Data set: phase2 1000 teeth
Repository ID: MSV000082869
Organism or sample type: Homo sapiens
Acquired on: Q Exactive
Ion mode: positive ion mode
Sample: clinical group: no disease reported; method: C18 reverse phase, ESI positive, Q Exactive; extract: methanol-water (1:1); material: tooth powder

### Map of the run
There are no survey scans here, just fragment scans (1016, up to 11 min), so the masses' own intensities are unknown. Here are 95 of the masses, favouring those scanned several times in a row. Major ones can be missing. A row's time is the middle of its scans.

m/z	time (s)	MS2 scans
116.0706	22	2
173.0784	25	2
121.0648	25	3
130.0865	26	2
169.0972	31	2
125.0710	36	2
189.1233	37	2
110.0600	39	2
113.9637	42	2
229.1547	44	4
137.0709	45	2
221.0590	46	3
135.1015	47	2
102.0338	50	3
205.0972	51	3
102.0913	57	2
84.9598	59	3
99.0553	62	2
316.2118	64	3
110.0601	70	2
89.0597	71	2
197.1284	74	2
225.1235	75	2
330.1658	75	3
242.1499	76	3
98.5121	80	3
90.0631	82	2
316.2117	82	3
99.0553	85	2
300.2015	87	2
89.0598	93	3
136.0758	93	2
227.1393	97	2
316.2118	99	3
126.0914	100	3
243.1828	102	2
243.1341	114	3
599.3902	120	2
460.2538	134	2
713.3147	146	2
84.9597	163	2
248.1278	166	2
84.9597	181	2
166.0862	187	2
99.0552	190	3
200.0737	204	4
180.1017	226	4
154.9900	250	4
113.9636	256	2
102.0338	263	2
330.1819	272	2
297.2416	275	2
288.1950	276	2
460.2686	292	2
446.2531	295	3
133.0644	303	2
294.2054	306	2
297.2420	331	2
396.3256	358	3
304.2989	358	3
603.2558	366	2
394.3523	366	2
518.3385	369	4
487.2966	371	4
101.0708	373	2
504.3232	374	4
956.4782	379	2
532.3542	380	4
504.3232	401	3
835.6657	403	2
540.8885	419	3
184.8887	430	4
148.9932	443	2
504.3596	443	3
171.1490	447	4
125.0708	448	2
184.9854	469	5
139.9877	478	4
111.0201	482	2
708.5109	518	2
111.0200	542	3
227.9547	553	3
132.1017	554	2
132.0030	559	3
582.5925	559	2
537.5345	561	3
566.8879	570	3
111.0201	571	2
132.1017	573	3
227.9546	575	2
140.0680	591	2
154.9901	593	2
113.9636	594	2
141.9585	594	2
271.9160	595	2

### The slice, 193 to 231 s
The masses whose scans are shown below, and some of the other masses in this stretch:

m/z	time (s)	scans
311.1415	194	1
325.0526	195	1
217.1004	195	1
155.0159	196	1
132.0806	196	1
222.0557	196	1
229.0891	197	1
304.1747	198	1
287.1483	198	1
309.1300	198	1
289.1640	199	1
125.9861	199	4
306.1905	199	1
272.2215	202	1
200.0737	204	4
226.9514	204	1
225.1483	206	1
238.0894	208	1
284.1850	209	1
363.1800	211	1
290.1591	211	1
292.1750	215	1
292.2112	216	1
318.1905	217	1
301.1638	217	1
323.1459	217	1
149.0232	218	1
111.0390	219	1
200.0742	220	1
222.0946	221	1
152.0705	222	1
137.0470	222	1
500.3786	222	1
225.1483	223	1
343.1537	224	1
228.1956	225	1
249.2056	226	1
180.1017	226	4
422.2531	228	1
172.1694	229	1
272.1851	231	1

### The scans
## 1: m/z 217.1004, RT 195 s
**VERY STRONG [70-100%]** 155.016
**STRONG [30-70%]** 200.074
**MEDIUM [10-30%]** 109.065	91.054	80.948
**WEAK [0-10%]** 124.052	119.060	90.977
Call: Ion formula C9H17N2O2S+; adduct and structure open. Much of the strong signal is not assigned to this ion.

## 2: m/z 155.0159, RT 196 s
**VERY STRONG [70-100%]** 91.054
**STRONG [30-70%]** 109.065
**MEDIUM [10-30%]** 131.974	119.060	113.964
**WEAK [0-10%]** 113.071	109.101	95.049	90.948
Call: Likely p-Toluenesulfonic acid, Cc1ccc(S(=O)(=O)O)cc1 or a close isomer (C7H8O3S, [M+H-H2O]+). Confidence 0.72. Class: Benzene and substituted derivatives.
Ranked candidates for C7H8O3S [M+H-H2O]+:
- p-Toluenesulfonic acid, Cc1ccc(S(=O)(=O)O)cc1, p=40%
- 3-methylbenzenesulfonic acid, Cc1cccc(S(=O)(=O)O)c1, p=7%
- not listed, p=53%
Peak assignments:
- 91.054 C7H7+ loss of O2S

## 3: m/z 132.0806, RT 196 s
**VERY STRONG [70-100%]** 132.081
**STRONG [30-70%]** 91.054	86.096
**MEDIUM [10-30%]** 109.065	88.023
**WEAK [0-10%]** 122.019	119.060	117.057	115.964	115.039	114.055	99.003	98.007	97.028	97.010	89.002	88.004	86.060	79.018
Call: Ion formula C9H10N+; adduct and structure open.

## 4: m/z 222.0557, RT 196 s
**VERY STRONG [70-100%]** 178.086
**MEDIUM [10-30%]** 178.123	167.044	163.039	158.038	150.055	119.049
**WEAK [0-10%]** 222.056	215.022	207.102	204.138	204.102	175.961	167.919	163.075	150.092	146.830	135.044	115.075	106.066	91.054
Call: Ion formula C9H13NNaO2S+; adduct and structure open. Another ion of the same compound would help confirm this.

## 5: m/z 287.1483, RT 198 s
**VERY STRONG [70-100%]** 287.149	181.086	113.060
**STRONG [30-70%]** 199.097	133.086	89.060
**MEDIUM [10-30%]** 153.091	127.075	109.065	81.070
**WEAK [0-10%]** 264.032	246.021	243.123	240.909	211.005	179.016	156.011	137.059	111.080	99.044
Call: Likely formula C14H22O6 ([M+H]+, ion C14H23O6+). A better scan would help confirm this. Confidence 0.85.
Peak assignments:
- 287.149 C14H23O6+ precursor
- 243.123 C12H19O5+ loss of C2H4O
- 199.097 C10H15O4+ loss of C4H8O2
- 181.086 C10H13O3+
- 153.091 C9H13O2+
- 133.086 C6H13O3+
- 127.075 C7H11O2+
- 113.060 C6H9O2+
- 109.065 C7H9O+
- 99.044 C5H7O2+
- 89.060 C4H9O2+
- 81.070 C6H9+

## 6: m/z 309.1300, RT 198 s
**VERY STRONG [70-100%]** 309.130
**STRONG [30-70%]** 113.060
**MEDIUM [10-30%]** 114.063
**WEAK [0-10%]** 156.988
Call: Elutes with scan 5, and together they fit one molecule, C14H22O6, as [M+H]+ there and [M+Na]+ here. [M+Na]+ of C14H22O6, probably C=C(C)C(=O)OCCOCCOCCOC(=O)C(=C)C. Confidence 0.77.
Ranked candidates for C14H22O6 [M+Na]+:
- C=C(C)C(=O)OCCOCCOCCOC(=O)C(=C)C, p=77%
- not listed, p=23%
Peak assignments:
- 309.130 C14H22NaO6+ precursor
- 113.060 C6H9O2+ (piece *CCOC(=O)C(=C)C)

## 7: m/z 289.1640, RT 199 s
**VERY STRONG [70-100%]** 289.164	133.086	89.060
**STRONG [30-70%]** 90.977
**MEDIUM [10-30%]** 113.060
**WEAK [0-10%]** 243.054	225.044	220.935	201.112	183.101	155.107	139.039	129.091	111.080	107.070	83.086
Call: Likely formula C14H24O6 ([M+H]+, ion C14H25O6+). A better scan would help confirm this. Confidence 0.83.
Peak assignments:
- 289.164 C14H25O6+ precursor
- 201.112 C10H17O4+ loss of C4H8O2
- 155.107 C9H15O2+
- 139.039 C7H7O3+
- 133.086 C6H13O3+
- 129.091 C7H13O2+
- 113.060 C6H9O2+
- 111.080 C7H11O+
- 89.060 C4H9O2+

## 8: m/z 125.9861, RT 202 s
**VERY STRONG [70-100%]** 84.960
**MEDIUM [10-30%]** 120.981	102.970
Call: Likely calcium adduct ion: CaC3H4NO2+. Confidence 0.65.

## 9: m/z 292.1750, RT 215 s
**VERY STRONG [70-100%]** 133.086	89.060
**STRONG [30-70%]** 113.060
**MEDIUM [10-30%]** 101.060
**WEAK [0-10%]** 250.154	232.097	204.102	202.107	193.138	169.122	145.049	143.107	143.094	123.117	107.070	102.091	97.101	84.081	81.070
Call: Ion formula probably C13H26NO6+. Confidence 0.76.
Peak assignments:
- 202.107 C9H16NO4+ loss of C4H10O2
- 133.086 C6H13O3+
- 123.117 C9H15+
- 113.060 C6H9O2+
- 102.091 C5H12NO+
- 101.060 C5H9O2+
- 97.101 C7H13+
- 89.060 C4H9O2+
- 81.070 C6H9+

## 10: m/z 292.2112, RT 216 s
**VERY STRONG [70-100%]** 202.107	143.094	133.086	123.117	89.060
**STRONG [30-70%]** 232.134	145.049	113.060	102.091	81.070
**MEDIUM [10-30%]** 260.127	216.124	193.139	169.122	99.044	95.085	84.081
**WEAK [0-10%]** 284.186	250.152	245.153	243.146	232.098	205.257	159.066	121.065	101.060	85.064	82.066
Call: Ion formula probably C14H30NO5+. Another ion of the same compound would help confirm this. Confidence 0.63.
Peak assignments:
- 159.066 C7H11O4+
- 145.049 C6H9O4+
- 133.086 C6H13O3+
- 123.117 C9H15+
- 121.065 C8H9O+
- 113.060 C6H9O2+
- 102.091 C5H12NO+
- 101.060 C5H9O2+
- 99.044 C5H7O2+
- 95.085 C7H11+
- 89.060 C4H9O2+
- 85.064 C5H9O+
- 84.081 C5H10N+
- 82.066 C5H8N+
- 81.070 C6H9+

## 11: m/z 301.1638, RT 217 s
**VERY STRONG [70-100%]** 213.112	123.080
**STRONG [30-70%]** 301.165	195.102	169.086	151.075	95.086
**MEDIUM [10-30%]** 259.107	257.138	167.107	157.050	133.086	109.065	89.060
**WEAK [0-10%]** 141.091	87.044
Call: Ion formula probably C15H25O6+. This spectrum alone may not be enough to confirm it. Confidence 0.63.
Peak assignments:
- 301.165 C15H25O6+ precursor
- 257.138 C13H21O5+ loss of C2H4O
- 213.112 C11H17O4+ loss of C4H8O2
- 195.102 C11H15O3+
- 169.086 C9H13O3+
- 167.107 C10H15O2+
- 157.050 C7H9O4+
- 151.075 C9H11O2+
- 141.091 C8H13O2+
- 133.086 C6H13O3+
- 123.080 C8H11O+
- 109.065 C7H9O+
- 95.086 C7H11+
- 89.060 C4H9O2+

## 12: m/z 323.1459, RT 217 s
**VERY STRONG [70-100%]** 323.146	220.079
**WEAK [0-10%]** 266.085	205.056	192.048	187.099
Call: Ion formula C15H24NaO6+; adduct and structure open. Another ion of the same compound would help confirm this.

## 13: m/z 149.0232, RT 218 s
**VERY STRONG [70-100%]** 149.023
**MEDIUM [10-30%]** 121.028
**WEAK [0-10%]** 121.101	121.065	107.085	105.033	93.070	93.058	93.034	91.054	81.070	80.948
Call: Ion formula C8H5O3+; adduct and structure open. A better scan would help confirm this. Confidence 0.98.
Peak assignments:
- 149.023 C8H5O3+ precursor
- 121.028 C7H5O2+ loss of CO
- 105.033 C7H5O+ loss of CO2
- 93.034 C6H5O+ loss of C2O2

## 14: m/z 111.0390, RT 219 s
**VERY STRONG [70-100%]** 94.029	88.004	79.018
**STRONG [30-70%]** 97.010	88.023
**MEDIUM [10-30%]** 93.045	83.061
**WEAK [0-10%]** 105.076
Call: No confident match or formula.

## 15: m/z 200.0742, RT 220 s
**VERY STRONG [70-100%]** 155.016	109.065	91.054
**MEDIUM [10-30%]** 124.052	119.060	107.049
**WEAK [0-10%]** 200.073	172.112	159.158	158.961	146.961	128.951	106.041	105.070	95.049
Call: Ion formula C9H14NO2S+; adduct and structure open. Confidence 1.00.
Peak assignments:
- 200.073 C9H14NO2S+ precursor
- 155.016 C7H7O2S+ loss of C2H7N
- 124.052 C7H8O2+•
- 109.065 C7H9O+ loss of C2H5NOS
- 107.049 C7H7O+ loss of C2H7NOS
- 105.070 C8H9+ loss of CH5NO2S
- 91.054 C7H7+

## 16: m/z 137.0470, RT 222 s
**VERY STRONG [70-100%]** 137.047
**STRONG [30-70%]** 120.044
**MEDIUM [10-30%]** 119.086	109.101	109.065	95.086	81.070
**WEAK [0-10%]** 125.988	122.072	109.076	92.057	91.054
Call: Fragments with one fitting formula: 91.054 C7H7+.

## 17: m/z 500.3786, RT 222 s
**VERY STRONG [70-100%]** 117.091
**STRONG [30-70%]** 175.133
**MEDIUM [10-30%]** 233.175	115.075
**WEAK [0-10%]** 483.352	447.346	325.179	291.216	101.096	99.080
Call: [M+NH4]+ of C24H50O9, probably PPG (8), CC(O)COC(C)COC(C)COC(C)COC(C)COC(C)COC(C)COC(C)CO. Confidence 0.77.
Ranked candidates for C24H50O9 [M+NH4]+:
- PPG (8), CC(O)COC(C)COC(C)COC(C)COC(C)COC(C)COC(C)COC(C)CO, p=77%
- OCCCOCCCOCCCOCCCOCCCOCCCOCCCOCCCO, p=5%
- CC(O)COC(C)COC(C)COC(C)COCC(C)OCC(C)OCC(C)OCC(C)O, p=4%
- not listed, p=14%
Peak assignments:
- 483.352 C24H51O9+ loss of NH3
- 233.175 C12H25O4+
- 175.133 C9H19O3+
- 117.091 C6H13O2+
- 115.075 C6H11O2+
- 101.096 C6H13O+
- 99.080 C6H11O+

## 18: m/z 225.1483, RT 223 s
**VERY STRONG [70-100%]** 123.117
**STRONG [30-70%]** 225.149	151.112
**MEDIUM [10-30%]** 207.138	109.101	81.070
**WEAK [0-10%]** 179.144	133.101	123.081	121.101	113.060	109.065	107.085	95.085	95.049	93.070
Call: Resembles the [M+H]+ spectrum of Geranic acid (CC(C)=CCCC(C)=CC(=O)O, m/z 169.1223); the precursor differs by +C3H4O. Ion C13H21O3+, neutral C13H20O3. The scaffold is a hypothesis.
Peak assignments:
- 225.149 C13H21O3+ precursor
- 207.138 C13H19O2+ loss of H2O
- 179.144 C12H19O+ loss of CH2O2
- 151.112 C10H15O+ loss of C3H6O2
- 123.117 C9H15+
- 109.101 C8H13+
- 109.065 C7H9O+
- 107.085 C8H11+
- 95.085 C7H11+
- 81.070 C6H9+

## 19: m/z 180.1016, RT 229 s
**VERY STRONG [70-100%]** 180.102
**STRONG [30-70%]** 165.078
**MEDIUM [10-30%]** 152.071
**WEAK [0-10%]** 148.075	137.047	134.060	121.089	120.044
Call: [M+H]+ of C10H13NO2; best candidate, uncertain: ethyl 4-(methylamino)benzoate, CCOC(=O)c1ccc(NC)cc1. Confidence 0.62.
Ranked candidates for C10H13NO2 [M+H]+:
- ethyl 4-(methylamino)benzoate, CCOC(=O)c1ccc(NC)cc1, p=62%
- methyl 4-(dimethylamino)benzoate, COC(=O)c1ccc(N(C)C)cc1, p=4%
- not listed, p=34%
Peak assignments:
- 180.102 C10H14NO2+ precursor
- 165.078 C9H11NO2+•
- 152.071 C8H10NO2+ loss of C2H4
- 137.047 C7H7NO2+•
- 134.060 C8H8NO+ loss of C2H6O

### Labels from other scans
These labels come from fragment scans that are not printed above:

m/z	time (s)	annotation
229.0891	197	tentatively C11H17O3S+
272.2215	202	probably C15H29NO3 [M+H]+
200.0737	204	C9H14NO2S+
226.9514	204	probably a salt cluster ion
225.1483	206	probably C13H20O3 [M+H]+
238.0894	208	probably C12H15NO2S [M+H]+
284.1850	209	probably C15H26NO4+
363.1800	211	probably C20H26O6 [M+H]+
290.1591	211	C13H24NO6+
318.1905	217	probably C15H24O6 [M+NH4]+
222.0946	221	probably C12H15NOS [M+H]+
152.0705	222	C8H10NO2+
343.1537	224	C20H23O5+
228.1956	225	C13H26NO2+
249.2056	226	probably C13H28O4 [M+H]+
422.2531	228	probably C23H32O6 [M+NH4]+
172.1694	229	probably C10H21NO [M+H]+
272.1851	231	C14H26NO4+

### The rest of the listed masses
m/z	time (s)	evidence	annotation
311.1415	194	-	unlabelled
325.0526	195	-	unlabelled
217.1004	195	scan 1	probably C9H17N2O2S+ (the spectrum may be mixed)
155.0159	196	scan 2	likely p-Toluenesulfonic acid or an isomer, C7H8O3S [M+H-H2O]+, usually a lab contaminant
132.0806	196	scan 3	probably C9H10N+
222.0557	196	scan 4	probably C9H13NNaO2S+
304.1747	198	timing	probably [M+NH4]+ of the molecule that gives 309.1300 (likely C=C(C)C(=O)OCCOCCOCCOC(=O)C(=C)C), usually a lab contaminant
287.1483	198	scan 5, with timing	probably [M+H]+ of the molecule that gives 309.1300 (likely C=C(C)C(=O)OCCOCCOCCOC(=O)C(=C)C), usually a lab contaminant
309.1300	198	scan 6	likely C=C(C)C(=O)OCCOCCOCCOC(=O)C(=C)C, C14H22O6 [M+Na]+, usually a lab contaminant
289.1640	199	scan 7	probably C14H24O6 [M+H]+
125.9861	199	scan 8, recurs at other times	probably a calcium adduct ion (perhaps background, or a peak's tail)
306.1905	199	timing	probably [M+NH4]+ of the molecule that gives 289.1640 (C14H24O6)
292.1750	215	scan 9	tentatively C13H26NO6+
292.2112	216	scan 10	tentatively C14H30NO5+
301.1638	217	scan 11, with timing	probably [M+H]+ of the molecule that gives 318.1905 (C15H24O6)
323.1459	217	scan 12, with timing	probably [M+Na]+ of the molecule that gives 318.1905 (C15H24O6)
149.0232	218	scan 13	probably C8H5O3+
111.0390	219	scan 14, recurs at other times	unlabelled (perhaps background, or a peak's tail)
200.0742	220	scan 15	C9H14NO2S+
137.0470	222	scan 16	unlabelled
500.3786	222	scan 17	likely PPG (8), C24H50O9 [M+NH4]+, usually a lab contaminant
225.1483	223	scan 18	probably C13H20O3 [M+H]+
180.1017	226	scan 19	tentatively ethyl 4-(methylamino)benzoate, C10H13NO2 [M+H]+

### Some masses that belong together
- At 198 s, 3 masses probably come from one molecule, likely C=C(C)C(=O)OCCOCCOCCOC(=O)C(=C)C (C14H22O6), usually a lab contaminant: 309.1300 [M+Na]+, 287.1483 [M+H]+ and 304.1747 [M+NH4]+.
- At 199 s, 2 masses probably come from one molecule, C14H24O6: 289.1640 [M+H]+ and 306.1905 [M+NH4]+.
- At 217 s, 3 masses probably come from one molecule, C15H24O6: 318.1905 [M+NH4]+, 301.1638 [M+H]+ and 323.1459 [M+Na]+.